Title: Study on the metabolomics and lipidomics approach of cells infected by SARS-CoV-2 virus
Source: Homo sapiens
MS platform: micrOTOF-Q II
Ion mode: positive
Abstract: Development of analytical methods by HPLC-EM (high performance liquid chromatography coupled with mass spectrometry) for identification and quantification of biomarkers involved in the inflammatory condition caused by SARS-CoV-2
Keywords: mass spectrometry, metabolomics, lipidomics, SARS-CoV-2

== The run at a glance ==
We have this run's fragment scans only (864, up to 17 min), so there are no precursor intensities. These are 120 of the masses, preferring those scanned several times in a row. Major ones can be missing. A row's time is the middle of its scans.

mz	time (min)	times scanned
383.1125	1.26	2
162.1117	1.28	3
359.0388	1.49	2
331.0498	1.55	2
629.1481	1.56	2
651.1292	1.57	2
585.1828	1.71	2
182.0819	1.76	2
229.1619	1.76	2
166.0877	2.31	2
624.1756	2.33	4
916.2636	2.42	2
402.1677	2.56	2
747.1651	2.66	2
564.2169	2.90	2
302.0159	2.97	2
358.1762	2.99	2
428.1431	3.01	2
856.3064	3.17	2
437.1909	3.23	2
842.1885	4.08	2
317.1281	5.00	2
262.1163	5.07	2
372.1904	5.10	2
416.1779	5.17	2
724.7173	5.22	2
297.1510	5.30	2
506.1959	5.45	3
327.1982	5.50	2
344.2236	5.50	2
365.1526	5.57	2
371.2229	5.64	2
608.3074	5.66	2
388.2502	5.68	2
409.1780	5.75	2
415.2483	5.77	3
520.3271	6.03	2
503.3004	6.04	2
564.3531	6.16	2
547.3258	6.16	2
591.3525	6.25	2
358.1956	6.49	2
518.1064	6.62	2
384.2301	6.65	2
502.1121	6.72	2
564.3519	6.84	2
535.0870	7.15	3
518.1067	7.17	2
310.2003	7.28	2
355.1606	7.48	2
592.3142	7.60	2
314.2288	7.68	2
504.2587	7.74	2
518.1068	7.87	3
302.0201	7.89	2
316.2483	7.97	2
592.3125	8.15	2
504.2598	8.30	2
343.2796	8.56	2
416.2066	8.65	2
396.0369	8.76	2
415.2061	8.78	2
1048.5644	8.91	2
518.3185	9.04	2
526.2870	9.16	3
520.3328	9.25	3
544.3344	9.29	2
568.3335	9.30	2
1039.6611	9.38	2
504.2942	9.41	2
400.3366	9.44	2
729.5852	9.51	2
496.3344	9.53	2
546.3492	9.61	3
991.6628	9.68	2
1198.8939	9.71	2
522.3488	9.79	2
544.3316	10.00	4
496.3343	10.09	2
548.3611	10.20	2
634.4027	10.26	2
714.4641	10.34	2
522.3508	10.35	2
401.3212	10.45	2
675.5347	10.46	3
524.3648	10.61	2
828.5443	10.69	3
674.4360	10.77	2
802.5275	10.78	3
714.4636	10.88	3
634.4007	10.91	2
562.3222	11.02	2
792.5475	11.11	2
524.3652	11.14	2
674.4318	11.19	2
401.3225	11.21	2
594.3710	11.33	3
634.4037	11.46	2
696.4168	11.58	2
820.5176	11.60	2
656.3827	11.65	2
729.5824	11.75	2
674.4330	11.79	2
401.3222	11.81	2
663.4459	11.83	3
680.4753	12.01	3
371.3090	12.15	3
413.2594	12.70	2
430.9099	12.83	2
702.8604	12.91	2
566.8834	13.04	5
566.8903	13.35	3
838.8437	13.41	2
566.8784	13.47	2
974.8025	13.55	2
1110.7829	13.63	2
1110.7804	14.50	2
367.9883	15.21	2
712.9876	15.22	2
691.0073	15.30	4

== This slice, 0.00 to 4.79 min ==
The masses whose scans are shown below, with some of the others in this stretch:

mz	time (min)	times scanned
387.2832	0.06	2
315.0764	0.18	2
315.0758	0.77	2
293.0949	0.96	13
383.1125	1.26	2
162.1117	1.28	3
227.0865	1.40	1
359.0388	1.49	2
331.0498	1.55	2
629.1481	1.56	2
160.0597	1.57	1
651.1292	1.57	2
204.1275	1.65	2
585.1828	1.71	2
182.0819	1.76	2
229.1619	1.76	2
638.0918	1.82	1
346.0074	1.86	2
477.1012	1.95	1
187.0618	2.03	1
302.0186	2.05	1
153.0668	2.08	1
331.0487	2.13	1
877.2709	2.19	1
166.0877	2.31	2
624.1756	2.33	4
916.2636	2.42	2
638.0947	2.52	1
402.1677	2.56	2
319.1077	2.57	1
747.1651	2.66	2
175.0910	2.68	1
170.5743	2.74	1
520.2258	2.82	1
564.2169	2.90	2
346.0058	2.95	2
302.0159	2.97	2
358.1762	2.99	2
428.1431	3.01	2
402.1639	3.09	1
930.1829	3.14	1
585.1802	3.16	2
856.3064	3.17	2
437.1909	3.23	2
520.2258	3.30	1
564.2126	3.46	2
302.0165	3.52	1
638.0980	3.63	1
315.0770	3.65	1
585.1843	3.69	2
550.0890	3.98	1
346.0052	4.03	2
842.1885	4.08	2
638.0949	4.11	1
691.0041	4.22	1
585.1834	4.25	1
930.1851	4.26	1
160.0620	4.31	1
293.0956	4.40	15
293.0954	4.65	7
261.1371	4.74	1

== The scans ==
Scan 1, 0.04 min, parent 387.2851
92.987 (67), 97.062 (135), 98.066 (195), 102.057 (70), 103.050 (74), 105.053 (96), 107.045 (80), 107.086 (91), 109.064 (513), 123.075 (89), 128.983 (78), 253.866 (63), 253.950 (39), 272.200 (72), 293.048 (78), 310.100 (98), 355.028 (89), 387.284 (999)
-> [M+H]+ of C25H38O3; a weak lead is testosterone 4-methylvalerate, CC(C)CCC(=O)OC1CCC2C3CCC4=CC(=O)CCC4(C)C3CCC12C or something close to it.

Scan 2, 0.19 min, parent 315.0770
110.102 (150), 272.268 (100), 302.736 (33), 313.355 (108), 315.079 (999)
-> Composition C10H16N2NaO8+; not identified further. Another ion of the same compound would help confirm this.

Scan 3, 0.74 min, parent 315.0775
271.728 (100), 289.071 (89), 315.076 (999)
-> Composition C10H16N2NaO8+; not identified further. Another ion of the same compound would help confirm this.

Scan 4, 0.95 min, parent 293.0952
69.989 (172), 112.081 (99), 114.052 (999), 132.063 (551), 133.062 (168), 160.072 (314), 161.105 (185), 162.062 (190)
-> Composition C10H17N2O8+; not identified further. A better scan would help confirm this.

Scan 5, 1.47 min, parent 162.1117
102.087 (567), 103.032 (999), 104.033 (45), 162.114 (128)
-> Best ion formula, uncertain: C7H16NO3+. A better scan would help confirm this. Much of the strong signal is not assigned to this ion.

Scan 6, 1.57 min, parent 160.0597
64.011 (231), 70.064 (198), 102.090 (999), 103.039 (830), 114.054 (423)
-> C6H10NO4+; most likely C6H9NO4 as [M+H]+. No structure assigned. Estimated probability 0.89.
Peak formulas, by exact mass:
m/z 70.064 C4H8N+ loss of C2H2O4
m/z 103.039 C4H7O3+ loss of C2H3NO
m/z 114.054 C5H8NO2+ loss of CH2O2
Structure candidates for C6H9NO4 [M+H]+, most likely first:
CCG-IV, NC(C(=O)O)C1CC1C(=O)O, p=22%
something else, p=78%

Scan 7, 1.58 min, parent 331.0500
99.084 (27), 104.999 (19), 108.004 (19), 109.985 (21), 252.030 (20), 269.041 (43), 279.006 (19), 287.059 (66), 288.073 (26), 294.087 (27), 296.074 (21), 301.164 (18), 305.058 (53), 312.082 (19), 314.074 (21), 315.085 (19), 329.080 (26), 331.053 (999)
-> Best ion formula, uncertain: C10H16KN2O8+. Another ion of the same compound would help confirm this.

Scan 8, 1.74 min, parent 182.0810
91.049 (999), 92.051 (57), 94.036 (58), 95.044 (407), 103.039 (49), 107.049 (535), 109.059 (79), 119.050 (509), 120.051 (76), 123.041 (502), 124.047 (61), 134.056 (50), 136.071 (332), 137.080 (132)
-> Mass differences fit C2H5NO2 to 107.049. Low-mass fragments fit 107.049 C7H7O+. No confident formula. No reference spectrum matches.

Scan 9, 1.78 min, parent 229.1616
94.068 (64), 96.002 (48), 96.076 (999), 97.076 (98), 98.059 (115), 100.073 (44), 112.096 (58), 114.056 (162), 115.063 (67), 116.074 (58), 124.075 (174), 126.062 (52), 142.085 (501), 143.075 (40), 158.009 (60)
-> No confident formula. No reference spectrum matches.

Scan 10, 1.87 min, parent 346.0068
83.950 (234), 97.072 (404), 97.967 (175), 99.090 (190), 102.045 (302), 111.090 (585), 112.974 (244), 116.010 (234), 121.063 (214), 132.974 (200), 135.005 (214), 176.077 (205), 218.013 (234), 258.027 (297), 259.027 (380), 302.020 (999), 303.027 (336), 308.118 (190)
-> Low-mass fragments fit 111.090 C6H11N2+. No confident formula. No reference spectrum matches.

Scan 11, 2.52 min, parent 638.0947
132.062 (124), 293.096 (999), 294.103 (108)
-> No confident formula. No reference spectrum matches.

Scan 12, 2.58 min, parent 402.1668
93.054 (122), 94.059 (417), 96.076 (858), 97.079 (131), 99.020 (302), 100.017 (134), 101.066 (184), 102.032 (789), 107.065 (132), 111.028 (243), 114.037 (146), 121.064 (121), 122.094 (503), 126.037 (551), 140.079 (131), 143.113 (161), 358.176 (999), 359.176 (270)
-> Mass differences fit CO2 to 358.176. Low-mass fragments fit 121.064 C8H9O+, 93.054 C3H9O3+. No confident formula. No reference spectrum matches.

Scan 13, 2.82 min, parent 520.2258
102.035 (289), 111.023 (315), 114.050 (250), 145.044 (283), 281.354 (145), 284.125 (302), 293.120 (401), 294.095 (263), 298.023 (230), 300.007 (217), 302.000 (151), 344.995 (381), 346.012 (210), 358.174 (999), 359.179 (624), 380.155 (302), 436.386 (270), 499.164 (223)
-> Best ion formula, uncertain: C28H35NNaO7+. Estimated probability 0.52.
Peak formulas, by exact mass:
m/z 293.120 C13H20NNaO5+•
m/z 294.095 C14H16NO6+
m/z 358.174 C22H25NNaO2+
m/z 359.179 C19H28NaO5+
m/z 380.155 C21H25NaO5+•

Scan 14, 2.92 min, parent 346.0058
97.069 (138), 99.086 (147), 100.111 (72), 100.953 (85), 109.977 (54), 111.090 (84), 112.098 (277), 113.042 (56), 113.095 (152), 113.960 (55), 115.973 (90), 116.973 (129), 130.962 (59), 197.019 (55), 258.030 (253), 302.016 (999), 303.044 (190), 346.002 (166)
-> Mass differences fit CO2 to 302.016. Low-mass fragments fit 111.090 C6H11N2+, 100.111 C6H14N+. No confident formula. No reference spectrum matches.

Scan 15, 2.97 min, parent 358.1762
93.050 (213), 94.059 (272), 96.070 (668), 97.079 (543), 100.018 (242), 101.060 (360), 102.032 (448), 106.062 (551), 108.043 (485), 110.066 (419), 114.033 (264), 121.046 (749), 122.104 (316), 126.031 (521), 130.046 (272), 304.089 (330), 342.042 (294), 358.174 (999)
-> Low-mass fragments fit 101.060 C5H9O2+. No confident formula. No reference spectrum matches.

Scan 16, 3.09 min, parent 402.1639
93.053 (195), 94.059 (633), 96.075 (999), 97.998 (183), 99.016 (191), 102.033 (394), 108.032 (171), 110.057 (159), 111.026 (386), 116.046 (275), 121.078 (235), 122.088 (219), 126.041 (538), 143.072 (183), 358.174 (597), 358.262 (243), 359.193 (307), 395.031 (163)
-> Mass differences fit CO2 to 358.174. Low-mass fragments fit 102.033 C7H4N+. No confident formula. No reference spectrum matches.

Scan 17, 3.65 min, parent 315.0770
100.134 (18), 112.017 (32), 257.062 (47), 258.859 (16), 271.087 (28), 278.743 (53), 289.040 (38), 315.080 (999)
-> Composition C10H16N2NaO8+; not identified further. Another ion of the same compound would help confirm this.

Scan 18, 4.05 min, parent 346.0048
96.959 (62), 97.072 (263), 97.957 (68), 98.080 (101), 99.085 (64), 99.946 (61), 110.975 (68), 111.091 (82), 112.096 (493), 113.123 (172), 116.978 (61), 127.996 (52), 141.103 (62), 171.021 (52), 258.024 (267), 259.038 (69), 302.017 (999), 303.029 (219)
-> Mass differences fit CO2 to 302.017. Low-mass fragments fit 111.091 C6H11N2+. No confident formula. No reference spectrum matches.

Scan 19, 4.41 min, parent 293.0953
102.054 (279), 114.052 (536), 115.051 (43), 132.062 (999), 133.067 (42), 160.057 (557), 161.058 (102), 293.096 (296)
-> Composition C10H17N2O8+; not identified further. A better scan would help confirm this.

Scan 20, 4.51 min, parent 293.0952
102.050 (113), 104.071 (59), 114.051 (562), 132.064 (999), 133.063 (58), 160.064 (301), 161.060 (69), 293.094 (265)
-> [M+H]+ of C10H16N2O8, probably EDTA, O=C(O)CN(CCN(CC(=O)O)CC(=O)O)CC(=O)O. A better scan would help confirm this. Estimated probability 0.70.
Peak formulas, by exact mass:
m/z 104.071 C4H10NO2+
m/z 132.064 C5H10NO3+
m/z 133.063 C9H9O+
m/z 293.094 precursor
Structure candidates for C10H16N2O8 [M+H]+, most likely first:
EDTA, O=C(O)CN(CCN(CC(=O)O)CC(=O)O)CC(=O)O, p=70%
O=COCN(CCN(CC(=O)O)CC(=O)O)CC(=O)O, p=4%
O=CC(O)N(CCN(CC(=O)O)CC(=O)O)CC(=O)O, p=4%
something else, p=22%

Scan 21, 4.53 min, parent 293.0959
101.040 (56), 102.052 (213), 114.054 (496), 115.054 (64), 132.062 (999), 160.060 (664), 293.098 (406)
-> Composition C10H17N2O8+; not identified further. A better scan would help confirm this.

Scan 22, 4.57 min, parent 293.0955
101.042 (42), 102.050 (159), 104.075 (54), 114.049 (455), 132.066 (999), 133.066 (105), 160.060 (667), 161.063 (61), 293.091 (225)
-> [M+H]+ of C10H16N2O8, probably EDTA, O=C(O)CN(CCN(CC(=O)O)CC(=O)O)CC(=O)O. A better scan would help confirm this. Estimated probability 0.70.
Peak formulas, by exact mass:
m/z 132.066 C5H10NO3+
m/z 160.060 C6H10NO4+ (*CCN(CC(=O)O)CC(=O)O)
Structure candidates for C10H16N2O8 [M+H]+, most likely first:
EDTA, O=C(O)CN(CCN(CC(=O)O)CC(=O)O)CC(=O)O, p=70%
O=COCN(CCN(CC(=O)O)CC(=O)O)CC(=O)O, p=4%
O=CC(O)N(CCN(CC(=O)O)CC(=O)O)CC(=O)O, p=4%
something else, p=22%

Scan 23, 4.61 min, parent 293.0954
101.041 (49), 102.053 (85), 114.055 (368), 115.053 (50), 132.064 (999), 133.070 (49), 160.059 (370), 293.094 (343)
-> [M+H]+ of C10H16N2O8: EDTA, O=C(O)CN(CCN(CC(=O)O)CC(=O)O)CC(=O)O.

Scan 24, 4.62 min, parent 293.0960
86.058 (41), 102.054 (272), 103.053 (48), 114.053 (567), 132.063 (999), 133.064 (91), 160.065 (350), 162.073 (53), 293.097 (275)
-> Composition C10H17N2O8+; not identified further. A better scan would help confirm this.

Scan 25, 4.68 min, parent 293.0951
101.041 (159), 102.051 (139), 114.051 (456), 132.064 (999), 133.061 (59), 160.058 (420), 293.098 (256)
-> Best ion formula, uncertain: C10H17N2O8+. A better scan would help confirm this.

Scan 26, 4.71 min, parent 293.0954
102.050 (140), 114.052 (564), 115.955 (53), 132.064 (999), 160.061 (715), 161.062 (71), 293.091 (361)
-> Best ion formula, uncertain: C10H17N2O8+. A better scan would help confirm this.

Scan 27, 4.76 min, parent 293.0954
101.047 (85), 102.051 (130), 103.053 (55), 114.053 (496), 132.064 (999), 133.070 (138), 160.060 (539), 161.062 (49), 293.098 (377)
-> [M+H]+ of C10H16N2O8: EDTA, O=C(O)CN(CCN(CC(=O)O)CC(=O)O)CC(=O)O. Estimated probability 0.95. Class: Carboxylic acids and derivatives.
Peak formulas, by exact mass:
m/z 132.064 C5H10NO3+
m/z 160.060 C6H10NO4+ (*CCN(CC(=O)O)CC(=O)O)
m/z 293.098 precursor
Structure candidates for C10H16N2O8 [M+H]+, most likely first:
EDTA, O=C(O)CN(CCN(CC(=O)O)CC(=O)O)CC(=O)O, p=95%
something else, p=5%

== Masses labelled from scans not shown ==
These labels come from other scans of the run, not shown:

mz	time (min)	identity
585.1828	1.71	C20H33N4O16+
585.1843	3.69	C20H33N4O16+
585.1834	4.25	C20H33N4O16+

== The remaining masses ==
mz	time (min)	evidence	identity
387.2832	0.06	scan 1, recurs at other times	tentatively testosterone 4-methylvalerate or an isomer, C25H38O3 [M+H]+ (perhaps background, or a peak's tail)
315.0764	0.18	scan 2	probably C10H16N2NaO8+
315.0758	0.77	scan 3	probably C10H16N2NaO8+
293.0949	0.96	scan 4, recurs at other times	probably C10H17N2O8+ (perhaps background, or a peak's tail)
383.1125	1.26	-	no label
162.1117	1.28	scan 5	tentatively C7H16NO3+ (the spectrum may be mixed)
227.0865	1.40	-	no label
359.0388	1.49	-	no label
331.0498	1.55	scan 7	tentatively C10H16KN2O8+
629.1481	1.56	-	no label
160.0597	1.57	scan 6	probably C6H9NO4 [M+H]+
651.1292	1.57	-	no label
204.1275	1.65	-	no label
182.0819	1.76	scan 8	no label
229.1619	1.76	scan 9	no label
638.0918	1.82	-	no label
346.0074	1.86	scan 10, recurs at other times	no label (perhaps background, or a peak's tail)
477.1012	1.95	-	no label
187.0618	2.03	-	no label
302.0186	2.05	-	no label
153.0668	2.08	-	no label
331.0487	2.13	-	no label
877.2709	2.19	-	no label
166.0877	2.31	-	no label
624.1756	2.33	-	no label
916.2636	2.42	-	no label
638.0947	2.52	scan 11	no label
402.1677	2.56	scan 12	no label
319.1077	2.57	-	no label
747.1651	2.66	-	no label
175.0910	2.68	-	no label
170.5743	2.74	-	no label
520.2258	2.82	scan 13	tentatively C28H35NNaO7+
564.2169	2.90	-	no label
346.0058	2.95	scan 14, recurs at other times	no label (perhaps background, or a peak's tail)
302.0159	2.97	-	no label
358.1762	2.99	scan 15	no label
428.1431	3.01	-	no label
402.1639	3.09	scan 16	no label
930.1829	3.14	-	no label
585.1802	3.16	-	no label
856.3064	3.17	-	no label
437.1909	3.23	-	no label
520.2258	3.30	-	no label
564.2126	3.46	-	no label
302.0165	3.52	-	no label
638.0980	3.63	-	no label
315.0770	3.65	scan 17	probably C10H16N2NaO8+
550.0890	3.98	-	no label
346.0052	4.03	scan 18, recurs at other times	no label (perhaps background, or a peak's tail)
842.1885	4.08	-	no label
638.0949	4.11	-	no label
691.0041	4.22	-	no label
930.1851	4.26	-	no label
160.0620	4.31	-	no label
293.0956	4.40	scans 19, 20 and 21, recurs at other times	likely EDTA, C10H16N2O8 [M+H]+, usually a lab contaminant (perhaps background, or a peak's tail)
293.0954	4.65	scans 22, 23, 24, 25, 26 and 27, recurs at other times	likely EDTA, C10H16N2O8 [M+H]+, usually a lab contaminant (perhaps background, or a peak's tail)
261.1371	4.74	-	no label